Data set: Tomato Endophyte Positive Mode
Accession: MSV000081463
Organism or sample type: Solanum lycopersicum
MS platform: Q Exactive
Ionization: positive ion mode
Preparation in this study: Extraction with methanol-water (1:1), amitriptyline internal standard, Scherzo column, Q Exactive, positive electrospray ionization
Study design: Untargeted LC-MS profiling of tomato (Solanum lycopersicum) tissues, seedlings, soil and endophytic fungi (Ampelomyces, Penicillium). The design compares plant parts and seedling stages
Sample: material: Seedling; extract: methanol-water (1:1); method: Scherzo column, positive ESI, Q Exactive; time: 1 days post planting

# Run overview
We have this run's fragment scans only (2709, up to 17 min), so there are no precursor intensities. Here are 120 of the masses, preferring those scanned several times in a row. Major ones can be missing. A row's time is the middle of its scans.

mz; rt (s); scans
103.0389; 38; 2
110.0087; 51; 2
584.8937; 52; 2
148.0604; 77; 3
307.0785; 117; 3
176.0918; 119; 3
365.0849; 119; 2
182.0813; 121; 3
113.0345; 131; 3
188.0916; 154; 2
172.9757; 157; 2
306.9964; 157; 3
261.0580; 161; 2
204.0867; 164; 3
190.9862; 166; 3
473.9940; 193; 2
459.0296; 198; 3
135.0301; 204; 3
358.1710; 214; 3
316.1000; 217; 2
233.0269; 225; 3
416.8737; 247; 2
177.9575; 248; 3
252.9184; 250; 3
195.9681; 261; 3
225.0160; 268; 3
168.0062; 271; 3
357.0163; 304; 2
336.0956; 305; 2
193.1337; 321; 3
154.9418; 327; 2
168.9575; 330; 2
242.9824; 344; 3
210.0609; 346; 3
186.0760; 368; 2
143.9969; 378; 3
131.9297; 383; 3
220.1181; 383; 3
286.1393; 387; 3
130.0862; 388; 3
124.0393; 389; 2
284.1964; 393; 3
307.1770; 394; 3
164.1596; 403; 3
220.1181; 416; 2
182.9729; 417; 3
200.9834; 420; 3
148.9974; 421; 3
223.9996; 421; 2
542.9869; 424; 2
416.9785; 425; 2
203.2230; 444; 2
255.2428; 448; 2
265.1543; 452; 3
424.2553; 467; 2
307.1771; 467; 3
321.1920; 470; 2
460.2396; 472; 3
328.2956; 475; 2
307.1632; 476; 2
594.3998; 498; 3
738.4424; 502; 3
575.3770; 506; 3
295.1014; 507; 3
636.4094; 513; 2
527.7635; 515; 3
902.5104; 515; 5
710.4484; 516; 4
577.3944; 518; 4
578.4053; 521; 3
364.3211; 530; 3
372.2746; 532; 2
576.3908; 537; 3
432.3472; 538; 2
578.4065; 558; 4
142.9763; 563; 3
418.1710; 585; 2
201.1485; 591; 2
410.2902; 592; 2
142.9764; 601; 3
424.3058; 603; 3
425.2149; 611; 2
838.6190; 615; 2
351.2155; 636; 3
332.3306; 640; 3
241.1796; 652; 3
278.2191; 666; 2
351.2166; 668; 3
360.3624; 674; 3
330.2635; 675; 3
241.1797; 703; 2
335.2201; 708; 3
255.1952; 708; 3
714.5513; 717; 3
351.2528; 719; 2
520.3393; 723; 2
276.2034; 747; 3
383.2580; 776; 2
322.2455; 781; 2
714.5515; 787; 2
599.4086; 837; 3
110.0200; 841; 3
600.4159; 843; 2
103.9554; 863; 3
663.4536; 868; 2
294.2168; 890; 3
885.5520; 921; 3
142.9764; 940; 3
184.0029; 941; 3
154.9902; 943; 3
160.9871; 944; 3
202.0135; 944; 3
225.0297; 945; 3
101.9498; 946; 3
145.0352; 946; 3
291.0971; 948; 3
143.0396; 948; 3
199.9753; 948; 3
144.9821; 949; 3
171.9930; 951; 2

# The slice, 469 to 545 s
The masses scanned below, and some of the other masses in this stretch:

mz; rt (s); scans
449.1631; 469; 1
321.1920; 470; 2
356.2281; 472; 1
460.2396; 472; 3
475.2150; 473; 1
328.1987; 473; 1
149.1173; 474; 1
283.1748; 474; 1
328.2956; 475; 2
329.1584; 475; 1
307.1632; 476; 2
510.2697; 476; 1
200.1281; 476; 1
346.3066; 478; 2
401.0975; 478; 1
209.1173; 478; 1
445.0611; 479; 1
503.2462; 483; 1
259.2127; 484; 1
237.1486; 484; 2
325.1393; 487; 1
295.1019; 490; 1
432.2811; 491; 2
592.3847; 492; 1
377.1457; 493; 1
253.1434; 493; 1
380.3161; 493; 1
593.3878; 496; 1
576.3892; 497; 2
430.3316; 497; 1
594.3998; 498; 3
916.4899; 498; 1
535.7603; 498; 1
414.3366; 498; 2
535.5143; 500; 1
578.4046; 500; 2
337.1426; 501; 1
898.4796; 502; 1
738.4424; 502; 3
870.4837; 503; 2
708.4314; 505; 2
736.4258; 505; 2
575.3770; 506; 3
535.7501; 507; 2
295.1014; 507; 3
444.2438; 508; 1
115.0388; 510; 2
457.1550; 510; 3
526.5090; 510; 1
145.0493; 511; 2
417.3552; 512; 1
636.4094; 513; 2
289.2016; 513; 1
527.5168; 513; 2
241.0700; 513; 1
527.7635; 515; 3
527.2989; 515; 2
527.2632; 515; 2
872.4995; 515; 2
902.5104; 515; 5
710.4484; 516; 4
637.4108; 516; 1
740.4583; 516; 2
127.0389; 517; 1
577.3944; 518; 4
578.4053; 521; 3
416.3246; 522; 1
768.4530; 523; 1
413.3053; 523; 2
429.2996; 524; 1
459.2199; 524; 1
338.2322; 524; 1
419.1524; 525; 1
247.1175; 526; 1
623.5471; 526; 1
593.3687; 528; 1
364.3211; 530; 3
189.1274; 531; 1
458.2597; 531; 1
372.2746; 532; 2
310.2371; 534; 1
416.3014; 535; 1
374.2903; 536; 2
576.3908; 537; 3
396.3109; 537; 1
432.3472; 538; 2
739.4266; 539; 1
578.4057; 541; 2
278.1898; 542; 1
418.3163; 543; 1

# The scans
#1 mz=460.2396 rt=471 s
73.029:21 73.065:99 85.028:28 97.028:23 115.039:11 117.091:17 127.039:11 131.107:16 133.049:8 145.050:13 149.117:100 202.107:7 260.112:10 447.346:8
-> Tentative composition C18H38NO12+. (p = 0.59).
Peaks: 202.107 C9H16NO4+ | 149.117 C7H17O3+ | 145.050 C6H9O4+ | 133.049 C5H9O4+ | 131.107 C7H15O2+ | 127.039 C6H7O3+ | 117.091 C6H13O2+ | 115.039 C5H7O3+ | 97.028 C5H5O2+ | 85.028 C4H5O2+ | 73.065 C4H9O+ | 73.029 C3H5O2+

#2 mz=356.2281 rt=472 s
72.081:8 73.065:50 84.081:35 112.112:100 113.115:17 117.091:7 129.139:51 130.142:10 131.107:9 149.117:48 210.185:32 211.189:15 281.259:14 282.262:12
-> By mass alone: 149.117 C7H17O3+, 131.107 C7H15O2+, 129.139 C7H17N2+, 117.091 C6H13O2+, 112.112 C7H14N+, 84.081 C5H10N+, 73.065 C4H9O+, 72.081 C4H10N+. Possible markers: 84.081 (lysine or pipecolate immonium).

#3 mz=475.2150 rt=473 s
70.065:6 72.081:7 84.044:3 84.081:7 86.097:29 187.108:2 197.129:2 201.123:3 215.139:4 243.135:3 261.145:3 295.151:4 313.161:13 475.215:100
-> Tentative formulas, best first: C17H35N2O13+, score 0.19. Precursor loses C6H10O5 to 313.161, C6H12O6 to 295.151. By mass alone: 86.097 C5H12N+, 84.081 C5H10N+, 84.044 C4H6NO+, 72.081 C4H10N+, 70.065 C4H8N+. Possible markers: 86.097 (leucine or isoleucine immonium), 84.081 (lysine or pipecolate immonium), 70.065 (proline immonium).

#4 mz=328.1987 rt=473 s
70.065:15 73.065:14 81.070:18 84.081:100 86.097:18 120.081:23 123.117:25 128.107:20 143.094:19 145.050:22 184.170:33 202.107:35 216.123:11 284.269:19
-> By mass alone: 128.107 C7H14NO+, 123.117 C9H15+, 120.081 C8H10N+, 86.097 C5H12N+, 84.081 C5H10N+, 81.070 C6H9+, 73.065 C4H9O+, 70.065 C4H8N+. Possible markers: 120.081 (phenylalanine immonium), 86.097 (leucine or isoleucine immonium), 84.081 (lysine or pipecolate immonium).

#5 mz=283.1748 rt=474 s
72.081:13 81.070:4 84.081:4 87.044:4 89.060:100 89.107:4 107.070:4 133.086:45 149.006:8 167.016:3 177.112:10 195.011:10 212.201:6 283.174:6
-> [M+H]+ of C12H26O7, probably Hexaethylene glycol, OCCOCCOCCOCCOCCOCCO. (p = 0.90). Class: Organooxygen compounds.
Candidates for C12H26O7 [M+H]+, with the chance of each: Hexaethylene glycol, OCCOCCOCCOCCOCCOCCO: 0.90 | other: 0.10
Peaks: 283.174 precursor | 177.112 C8H17O4+ (*CCOCCOCCOCCO) | 133.086 C6H13O3+ (*CCOCCOCCO) | 107.070 C4H11O3+ (*OCCOCCO) | 89.060 C4H9O2+ (*CCOCCO)

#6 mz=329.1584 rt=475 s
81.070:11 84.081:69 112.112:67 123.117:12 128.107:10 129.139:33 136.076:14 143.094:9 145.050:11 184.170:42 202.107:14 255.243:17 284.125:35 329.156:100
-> By mass alone: 136.076 C8H10NO+, 129.139 C7H17N2+, 128.107 C7H14NO+, 123.117 C9H15+, 112.112 C7H14N+, 84.081 C5H10N+, 81.070 C6H9+. Possible markers: 136.076 (tyrosine immonium), 84.081 (lysine or pipecolate immonium).

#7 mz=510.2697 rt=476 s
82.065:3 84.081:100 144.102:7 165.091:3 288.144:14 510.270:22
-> Tentative composition C26H40NO9+. Another ion of the same compound would help confirm this. (p = 0.70).
Peaks: 510.270 precursor | 288.144 C13H22NO6+ | 144.102 C7H14NO2+ | 84.081 C5H10N+

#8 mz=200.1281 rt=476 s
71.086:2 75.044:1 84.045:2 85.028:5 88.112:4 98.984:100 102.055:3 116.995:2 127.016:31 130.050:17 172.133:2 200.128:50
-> Tentative composition C10H18NO3+. Another ion of the same compound would help confirm this. Some main peaks are unassigned, so the spectrum may be mixed.

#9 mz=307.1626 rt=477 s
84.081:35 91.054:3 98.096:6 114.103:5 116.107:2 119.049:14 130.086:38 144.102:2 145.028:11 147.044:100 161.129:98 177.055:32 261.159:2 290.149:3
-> Tentative composition C14H24N2NaO4+. Another ion of the same compound would help confirm this. (p = 0.83).
Peaks: 161.129 C7H17N2O2+ | 147.044 C9H7O2+ | 145.028 C9H5O2+ | 130.086 C6H12NO2+ | 119.049 C8H7O+ | 98.096 C6H12N+ | 84.081 C5H10N+

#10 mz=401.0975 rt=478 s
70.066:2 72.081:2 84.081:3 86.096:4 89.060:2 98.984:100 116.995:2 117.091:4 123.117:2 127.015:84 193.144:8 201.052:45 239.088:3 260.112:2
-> Tentative composition C10H27O12P2+. (p = 0.81).
Peaks: 201.052 C5H14O6P+ | 193.144 C9H21O4+ | 127.015 C2H8O4P+ | 117.091 C6H13O2+ | 98.984 H4O4P+

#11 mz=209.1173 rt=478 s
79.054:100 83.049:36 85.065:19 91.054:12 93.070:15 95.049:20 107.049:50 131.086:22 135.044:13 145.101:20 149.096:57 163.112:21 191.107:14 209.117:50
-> Tentatively 12-hydroxyjasmonic acid, O=C(O)CC1CCC(=O)C1CC=CCCO or a related isomer (C12H18O4, [M+H-H2O]+). (p = 0.61).
Candidates for C12H18O4 [M+H-H2O]+, with the chance of each: 12-hydroxyjasmonic acid, O=C(O)CC1CCC(=O)C1CC=CCCO: 0.22 | 4'-hydroxyjasmonic acid, CC(O)C=CCC1C(=O)CCC1CC(=O)O: 0.06 | other: 0.72
Peaks: 209.117 precursor | 191.107 C12H15O2+ | 163.112 C11H15O+ | 149.096 C10H13O+ | 145.101 C11H13+ | 135.044 C8H7O2+ | 131.086 C10H11+ | 107.049 C7H7O+ | 95.049 C6H7O+ | 93.070 C7H9+ | 91.054 C7H7+ | 85.065 C5H9O+ | 83.049 C5H7O+ | 79.054 C6H7+

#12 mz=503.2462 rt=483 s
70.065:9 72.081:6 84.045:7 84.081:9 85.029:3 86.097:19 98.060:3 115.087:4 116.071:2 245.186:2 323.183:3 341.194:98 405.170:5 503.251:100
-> Precursor loses C6H10O5 to 341.194. By mass alone: 86.097 C5H12N+, 84.081 C5H10N+, 84.045 C4H6NO+, 72.081 C4H10N+, 70.065 C4H8N+. Possible markers: 86.097 (leucine or isoleucine immonium).

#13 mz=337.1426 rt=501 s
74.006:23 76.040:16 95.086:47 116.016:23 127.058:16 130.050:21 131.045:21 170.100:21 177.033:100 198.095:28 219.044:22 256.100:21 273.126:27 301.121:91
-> C13H25N2O6S+; most likely C13H24N2O6S as [M+H]+. No structure assigned. (p = 0.99). Class: Carboxylic acids and derivatives.
Candidates for C13H24N2O6S [M+H]+, with the chance of each: CCCCCC(O)C(SCC(N)C(=O)NCC(=O)O)C(=O)O (in silico): 0.13 | other: 0.87
Peaks: 301.121 C13H21N2O4S+ | 273.126 C12H21N2O3S+ | 256.100 C12H18NO3S+ | 219.044 C7H11N2O4S+ | 198.095 C10H16NOS+ | 170.100 C9H16NS+ | 131.045 C4H7N2O3+ | 130.050 C5H8NO3+ | 127.058 C7H11S+ | 116.016 C4H6NOS+ | 95.086 C7H11+ | 76.040 C2H6NO2+ | 74.006 C2H4NS+

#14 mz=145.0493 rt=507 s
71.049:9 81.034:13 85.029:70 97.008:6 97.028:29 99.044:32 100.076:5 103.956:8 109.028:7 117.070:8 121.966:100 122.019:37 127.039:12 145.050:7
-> Composition C6H9O4+; not identified further. Possibly formed in the source. (p = 1.00).
Peaks: 145.050 precursor | 127.039 C6H7O3+ | 109.028 C6H5O2+ | 99.044 C5H7O2+ | 97.028 C5H5O2+ | 85.029 C4H5O2+ | 81.034 C5H5O+ | 71.049 C4H7O+

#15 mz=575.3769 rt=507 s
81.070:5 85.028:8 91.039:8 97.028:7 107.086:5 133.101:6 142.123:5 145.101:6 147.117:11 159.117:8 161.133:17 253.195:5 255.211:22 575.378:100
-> By mass alone: 161.133 C12H17+, 159.117 C12H15+, 147.117 C11H15+, 145.101 C11H13+, 142.123 C8H16NO+, 133.101 C10H13+, 107.086 C8H11+, 97.028 C5H5O2+, 91.039 C3H7O3+, 85.028 C4H5O2+, 81.070 C6H9+.

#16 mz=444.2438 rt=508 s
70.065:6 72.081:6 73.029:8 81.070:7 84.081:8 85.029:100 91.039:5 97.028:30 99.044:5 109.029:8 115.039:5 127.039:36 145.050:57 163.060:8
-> C18H38NO11+; most likely C18H34O11 as [M+NH4]+. No structure assigned. (p = 0.94). Class: Fatty Acyls.
Candidates for C18H34O11 [M+NH4]+, with the chance of each: CCCCCCOC1OC(CO)C(OC2OC(CO)C(O)C(O)C2O)C(O)C1O: 0.25 | CCCCCCOC1OC(COC2OC(CO)C(O)C(O)C2O)C(O)C(O)C1O: 0.04 | other: 0.71
Peaks: 163.060 C6H11O5+ | 145.050 C6H9O4+ | 127.039 C6H7O3+ | 115.039 C5H7O3+ | 109.029 C6H5O2+ | 99.044 C5H7O2+ | 97.028 C5H5O2+ | 91.039 C3H7O3+ | 85.029 C4H5O2+ | 81.070 C6H9+ | 73.029 C3H5O2+

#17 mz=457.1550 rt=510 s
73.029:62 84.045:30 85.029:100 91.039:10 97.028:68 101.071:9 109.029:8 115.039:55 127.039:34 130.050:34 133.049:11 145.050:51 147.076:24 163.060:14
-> Composition C17H29O14+; not identified further. (p = 0.98). Class: Organooxygen compounds.
Peaks: 163.060 C6H11O5+ | 145.050 C6H9O4+ | 133.049 C5H9O4+ | 127.039 C6H7O3+ | 115.039 C5H7O3+ | 109.029 C6H5O2+ | 97.028 C5H5O2+ | 91.039 C3H7O3+ | 85.029 C4H5O2+ | 73.029 C3H5O2+

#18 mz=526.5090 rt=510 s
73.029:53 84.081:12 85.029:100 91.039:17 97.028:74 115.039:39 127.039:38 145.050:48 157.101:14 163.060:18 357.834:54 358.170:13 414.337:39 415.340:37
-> By mass alone: 157.101 C12H13+, 127.039 C6H7O3+, 115.039 C5H7O3+, 97.028 C5H5O2+, 91.039 C3H7O3+, 85.029 C4H5O2+, 84.081 C5H10N+, 73.029 C3H5O2+.

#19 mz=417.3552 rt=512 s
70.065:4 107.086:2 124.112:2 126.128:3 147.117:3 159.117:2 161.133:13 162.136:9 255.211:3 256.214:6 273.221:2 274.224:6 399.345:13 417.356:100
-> Composition C27H46NO2+; not identified further. What was isolated is the M+1 isotope of that ion. (p = 0.98)

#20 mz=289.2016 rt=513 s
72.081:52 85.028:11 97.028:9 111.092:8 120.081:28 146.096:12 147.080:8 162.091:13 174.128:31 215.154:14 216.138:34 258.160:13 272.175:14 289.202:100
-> C16H25N4O+ fits the precursor's mass; [M+H]+ of C16H24N4O. Structure not assigned.
Peaks: 289.202 precursor | 272.175 C16H22N3O+ | 258.160 C15H20N3O+ | 216.138 C14H18NO+ | 215.154 C14H19N2+ | 174.128 C12H16N+ | 162.091 C10H12NO+ | 147.080 C10H11O+ | 146.096 C10H12N+ | 120.081 C8H10N+ | 111.092 C6H11N2+ | 72.081 C4H10N+

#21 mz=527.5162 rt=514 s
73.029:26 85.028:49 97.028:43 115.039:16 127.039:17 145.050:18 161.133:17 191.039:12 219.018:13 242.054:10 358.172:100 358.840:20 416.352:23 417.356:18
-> By mass alone: 161.133 C12H17+, 127.039 C6H7O3+, 115.039 C5H7O3+, 97.028 C5H5O2+, 85.028 C4H5O2+, 73.029 C3H5O2+.

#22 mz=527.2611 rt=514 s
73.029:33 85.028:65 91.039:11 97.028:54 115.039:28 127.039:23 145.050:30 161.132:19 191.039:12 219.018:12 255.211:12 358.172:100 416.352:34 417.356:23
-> By mass alone: 161.132 C12H17+, 127.039 C6H7O3+, 115.039 C5H7O3+, 97.028 C5H5O2+, 91.039 C3H7O3+, 85.028 C4H5O2+, 73.029 C3H5O2+.

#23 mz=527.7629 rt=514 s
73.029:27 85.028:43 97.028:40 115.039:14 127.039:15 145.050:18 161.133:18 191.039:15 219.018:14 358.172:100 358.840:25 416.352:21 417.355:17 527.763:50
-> By mass alone: 161.133 C12H17+, 127.039 C6H7O3+, 115.039 C5H7O3+, 97.028 C5H5O2+, 85.028 C4H5O2+, 73.029 C3H5O2+.

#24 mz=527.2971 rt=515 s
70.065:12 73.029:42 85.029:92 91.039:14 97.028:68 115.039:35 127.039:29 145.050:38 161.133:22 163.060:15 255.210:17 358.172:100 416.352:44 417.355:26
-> By mass alone: 161.133 C12H17+, 127.039 C6H7O3+, 115.039 C5H7O3+, 97.028 C5H5O2+, 91.039 C3H7O3+, 85.029 C4H5O2+, 73.029 C3H5O2+, 70.065 C4H8N+.

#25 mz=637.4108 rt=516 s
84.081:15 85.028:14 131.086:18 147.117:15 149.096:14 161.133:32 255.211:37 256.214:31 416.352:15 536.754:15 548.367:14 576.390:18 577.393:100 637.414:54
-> Tentative composition C35H58NO9+. What was isolated is the M+1 isotope of that ion. (p = 0.68)

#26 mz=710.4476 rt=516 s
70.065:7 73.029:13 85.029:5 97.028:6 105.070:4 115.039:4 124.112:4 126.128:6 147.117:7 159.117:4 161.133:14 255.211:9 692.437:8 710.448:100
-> Tentatively CC1CCC2(NC1)OC1CC3C4CCC5CC(OC6OC(CO)C(OC7OCC(O)C(O)C7O)C(O)C6O)CCC5(C)C4CCC3(C)C1C2C or a related isomer (C38H63NO11, [M+H]+). (p = 0.51). Class: Steroids and steroid derivatives.
Candidates for C38H63NO11 [M+H]+, with the chance of each: CC1CCC2(NC1)OC1CC3C4CCC5CC(OC6OC(CO)C(OC7OCC(O)C(O)C7O)C(O)C6O)CCC5(C)C4CCC3(C)C1C2C: 0.33 | CC1CCC2(NC1)OC1CC3C4CCC5CC(OC6OC(CO)C(O)C(OC7OCC(O)C(O)C7O)C6O)CCC5(C)C4CCC3(C)C1C2C: 0.04 | CC1CCC2(NC1)OC1CC3C4CCC5CC(OC6OC(COC7OCC(O)C(O)C7O)C(O)C(O)C6O)CCC5(C)C4CCC3(C)C1C2C: 0.03 | other: 0.60
Peaks: 710.448 precursor | 692.437 C38H62NO10+ | 255.211 C19H27+ | 161.133 C12H17+ | 159.117 C12H15+ | 147.117 C11H15+ | 126.128 C8H16N+ | 124.112 C8H14N+ | 115.039 C5H7O3+ | 105.070 C8H9+ | 97.028 C5H5O2+ | 85.029 C4H5O2+ | 73.029 C3H5O2+ | 70.065 C4H8N+

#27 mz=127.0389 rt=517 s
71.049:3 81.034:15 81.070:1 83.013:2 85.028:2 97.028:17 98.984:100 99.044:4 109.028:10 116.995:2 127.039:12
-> Composition C6H7O3+; not identified further. Possibly formed in the source. Some main peaks are unassigned, so the spectrum may be mixed.

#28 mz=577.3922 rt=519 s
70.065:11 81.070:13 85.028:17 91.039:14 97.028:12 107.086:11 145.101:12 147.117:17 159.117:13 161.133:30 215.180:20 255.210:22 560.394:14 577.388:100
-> C33H54NO7+; most likely C33H53NO7 as [M+H]+. No structure assigned. What was isolated is the M+1 isotope of that ion. (p = 0.73)

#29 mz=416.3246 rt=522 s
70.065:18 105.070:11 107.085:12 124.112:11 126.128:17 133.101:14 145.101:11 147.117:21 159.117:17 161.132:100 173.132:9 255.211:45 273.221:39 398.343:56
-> By mass alone: 173.132 C13H17+, 161.132 C12H17+, 159.117 C12H15+, 147.117 C11H15+, 145.101 C11H13+, 133.101 C10H13+, 126.128 C8H16N+, 124.112 C8H14N+, 107.085 C8H11+, 105.070 C8H9+, 70.065 C4H8N+. Possible markers: 70.065 (proline immonium).

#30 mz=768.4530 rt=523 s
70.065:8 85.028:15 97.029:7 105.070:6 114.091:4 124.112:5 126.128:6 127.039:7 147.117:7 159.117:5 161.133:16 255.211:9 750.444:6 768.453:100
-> Tentative composition C40H66NO13+. (p = 0.53).
Peaks: 768.453 precursor | 750.444 C40H64NO12+ | 255.211 C19H27+ | 161.133 C12H17+ | 159.117 C12H15+ | 147.117 C11H15+ | 127.039 C6H7O3+ | 126.128 C8H16N+ | 124.112 C8H14N+ | 114.091 C6H12NO+ | 105.070 C8H9+ | 97.029 C5H5O2+ | 85.028 C4H5O2+ | 70.065 C4H8N+

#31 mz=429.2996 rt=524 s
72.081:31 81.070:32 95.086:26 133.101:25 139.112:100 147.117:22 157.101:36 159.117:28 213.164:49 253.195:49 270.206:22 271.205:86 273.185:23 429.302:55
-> C27H41O4+; most likely C27H40O4 as [M+H]+. No structure assigned. (p = 0.84). Class: Steroids and steroid derivatives.
Candidates for C27H40O4 [M+H]+, with the chance of each: C=C1COC2(OC3CC4C5CC=C6CC(O)CCC6(C)C5CCC4(C)C3C2C)C(O)C1 (in silico): 0.06 | CC1COC2(OC3CC4C5CC(O)C6CC=CCC6(C)C5CCC4(C)C3C2C)C(=O)C1: 0.04 | other: 0.90
Peaks: 429.302 precursor | 273.185 C18H25O2+ | 271.205 C19H27O+ | 253.195 C19H25+ | 213.164 C16H21+ | 159.117 C12H15+ | 157.101 C12H13+ | 147.117 C11H15+ | 139.112 C9H15O+ | 133.101 C10H13+ | 95.086 C7H11+ | 81.070 C6H9+

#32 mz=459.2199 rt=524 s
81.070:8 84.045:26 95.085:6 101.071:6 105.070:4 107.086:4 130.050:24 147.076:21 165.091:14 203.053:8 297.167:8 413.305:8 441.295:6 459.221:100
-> Composition C20H36NaO10+; not identified further. This scan alone may not settle the call.

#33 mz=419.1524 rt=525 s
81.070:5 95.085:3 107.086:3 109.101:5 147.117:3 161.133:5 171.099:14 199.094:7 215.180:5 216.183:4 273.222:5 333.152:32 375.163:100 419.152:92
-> C16H28NaO11+; most likely C16H28O11 as [M+Na]+. No structure assigned. (p = 0.78).
Peaks: 419.152 precursor | 375.163 C15H28NaO9+ | 333.152 C13H26NaO8+ | 199.094 C8H16NaO4+ | 171.099 C7H16NaO3+ | 161.133 C12H17+ | 109.101 C8H13+ | 81.070 C6H9+

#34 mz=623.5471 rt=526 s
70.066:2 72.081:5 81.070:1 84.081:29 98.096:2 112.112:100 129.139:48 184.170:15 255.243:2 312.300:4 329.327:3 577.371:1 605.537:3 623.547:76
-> Tentative formulas, best first: C36H71N4O4+, score 0.37. By mass alone: 129.139 C7H17N2+, 112.112 C7H14N+, 84.081 C5H10N+, 72.081 C4H10N+. Possible markers: 84.081 (lysine or pipecolate immonium).

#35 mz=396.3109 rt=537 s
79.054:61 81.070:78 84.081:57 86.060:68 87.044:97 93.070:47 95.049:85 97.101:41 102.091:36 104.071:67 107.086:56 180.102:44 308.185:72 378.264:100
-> Tentative composition C23H42NO4+. Another ion of the same compound would help confirm this. (p = 0.63).
Peaks: 180.102 C10H14NO2+ | 107.086 C8H11+ | 104.071 C4H10NO2+ | 102.091 C5H12NO+ | 97.101 C7H13+ | 95.049 C6H7O+ | 93.070 C7H9+ | 87.044 C4H7O2+ | 86.060 C4H8NO+ | 84.081 C5H10N+ | 81.070 C6H9+ | 79.054 C6H7+

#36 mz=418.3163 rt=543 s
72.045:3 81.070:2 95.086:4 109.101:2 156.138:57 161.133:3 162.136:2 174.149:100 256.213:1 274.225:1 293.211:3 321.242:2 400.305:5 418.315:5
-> Best formula C22H43NO6 as [M+H]+; not identified further.
Peaks: 418.315 precursor | 400.305 C22H42NO5+ | 174.149 C9H20NO2+ | 156.138 C9H18NO+ | 95.086 C7H11+

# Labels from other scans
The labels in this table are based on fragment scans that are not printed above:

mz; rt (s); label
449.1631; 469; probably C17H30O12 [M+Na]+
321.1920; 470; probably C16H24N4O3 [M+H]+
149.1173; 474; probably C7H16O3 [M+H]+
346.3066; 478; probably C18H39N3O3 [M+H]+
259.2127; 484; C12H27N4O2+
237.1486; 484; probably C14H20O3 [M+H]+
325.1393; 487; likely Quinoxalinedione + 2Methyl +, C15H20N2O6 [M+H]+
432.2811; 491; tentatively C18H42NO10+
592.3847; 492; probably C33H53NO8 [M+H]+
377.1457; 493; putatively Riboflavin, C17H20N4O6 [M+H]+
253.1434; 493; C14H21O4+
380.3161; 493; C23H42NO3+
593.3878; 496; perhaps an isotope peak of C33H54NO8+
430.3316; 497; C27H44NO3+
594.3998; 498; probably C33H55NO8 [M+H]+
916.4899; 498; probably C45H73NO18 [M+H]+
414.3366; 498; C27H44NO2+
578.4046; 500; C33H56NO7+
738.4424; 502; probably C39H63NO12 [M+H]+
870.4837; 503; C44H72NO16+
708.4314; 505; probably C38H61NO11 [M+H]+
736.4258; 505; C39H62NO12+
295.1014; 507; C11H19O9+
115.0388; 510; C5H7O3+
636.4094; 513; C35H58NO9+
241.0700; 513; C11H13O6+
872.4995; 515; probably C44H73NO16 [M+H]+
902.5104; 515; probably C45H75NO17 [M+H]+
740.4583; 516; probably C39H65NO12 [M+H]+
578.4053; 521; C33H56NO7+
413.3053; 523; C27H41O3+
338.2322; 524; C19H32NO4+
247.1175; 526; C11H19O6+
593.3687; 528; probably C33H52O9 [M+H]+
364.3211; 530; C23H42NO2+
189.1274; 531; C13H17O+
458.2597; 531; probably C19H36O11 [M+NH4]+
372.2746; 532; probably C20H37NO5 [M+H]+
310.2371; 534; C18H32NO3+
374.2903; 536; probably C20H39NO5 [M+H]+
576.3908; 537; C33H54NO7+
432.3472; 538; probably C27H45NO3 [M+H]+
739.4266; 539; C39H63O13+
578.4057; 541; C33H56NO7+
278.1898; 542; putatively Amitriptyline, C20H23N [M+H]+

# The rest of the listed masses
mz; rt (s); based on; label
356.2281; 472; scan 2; not assigned
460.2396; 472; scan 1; tentatively C18H38NO12+
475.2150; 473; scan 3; not assigned
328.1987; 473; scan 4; not assigned
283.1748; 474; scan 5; likely Hexaethylene glycol, C12H26O7 [M+H]+, usually a lab contaminant
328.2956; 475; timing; probably [M+H-H2O]+ of the molecule that gives 346.3066 (C18H39N3O3)
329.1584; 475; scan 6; not assigned
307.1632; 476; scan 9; tentatively C14H24N2NaO4+
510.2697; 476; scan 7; tentatively C26H40NO9+
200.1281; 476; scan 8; tentatively C10H18NO3+ (the spectrum may be mixed)
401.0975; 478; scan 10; tentatively C10H27O12P2+
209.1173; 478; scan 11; tentatively 12-hydroxyjasmonic acid or an isomer, C12H18O4 [M+H-H2O]+
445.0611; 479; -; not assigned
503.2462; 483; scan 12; not assigned
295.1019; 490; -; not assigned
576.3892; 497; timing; probably [M+H-H2O]+ of the molecule that gives 594.3998 (C33H55NO8)
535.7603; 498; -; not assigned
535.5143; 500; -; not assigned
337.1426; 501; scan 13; probably C13H24N2O6S [M+H]+
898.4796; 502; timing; probably [M+H-H2O]+ of the molecule that gives 916.4899 (C45H73NO18)
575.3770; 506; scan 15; not assigned
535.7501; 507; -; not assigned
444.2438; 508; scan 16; probably C18H34O11 [M+NH4]+
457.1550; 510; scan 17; C17H29O14+
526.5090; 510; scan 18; not assigned
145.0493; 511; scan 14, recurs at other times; C6H9O4+ (perhaps background, or a peak's tail)
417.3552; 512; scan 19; perhaps an isotope peak of C27H46NO2+
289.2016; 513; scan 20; probably C16H24N4O [M+H]+
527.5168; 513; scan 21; not assigned
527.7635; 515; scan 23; not assigned
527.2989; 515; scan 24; not assigned
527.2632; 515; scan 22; not assigned
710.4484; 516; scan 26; tentatively CC1CCC2(NC1)OC1CC3C4CCC5CC(OC6OC(CO)C(OC7OCC(O)C(O)C7O)C(O)C6O)CCC5(C)C4CCC3(C)C1C2C or an isomer, C38H63NO11 [M+H]+
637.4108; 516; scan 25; perhaps an isotope peak of C35H58NO9+
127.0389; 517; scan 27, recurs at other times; probably C6H7O3+ (the spectrum may be mixed) (perhaps background, or a peak's tail)
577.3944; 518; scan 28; perhaps an isotope peak of C33H54NO7+
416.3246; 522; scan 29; not assigned
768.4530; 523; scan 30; tentatively C40H66NO13+
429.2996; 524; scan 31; probably C27H40O4 [M+H]+
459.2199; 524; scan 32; probably C20H36NaO10+
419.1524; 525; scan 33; probably C16H28O11 [M+Na]+
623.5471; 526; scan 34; not assigned
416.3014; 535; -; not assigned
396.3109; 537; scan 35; tentatively C23H42NO4+
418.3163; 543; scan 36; probably C22H43NO6 [M+H]+

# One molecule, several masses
- At 478 s, 2 masses probably come from one molecule, C18H39N3O3: 346.3066 [M+H]+ and 328.2956 [M+H-H2O]+.
- At 498 s, 2 masses probably come from one molecule, C33H55NO8: 594.3998 [M+H]+ and 576.3892 [M+H-H2O]+.
- At 498 s, 2 masses probably come from one molecule, C45H73NO18: 916.4899 [M+H]+ and 898.4796 [M+H-H2O]+.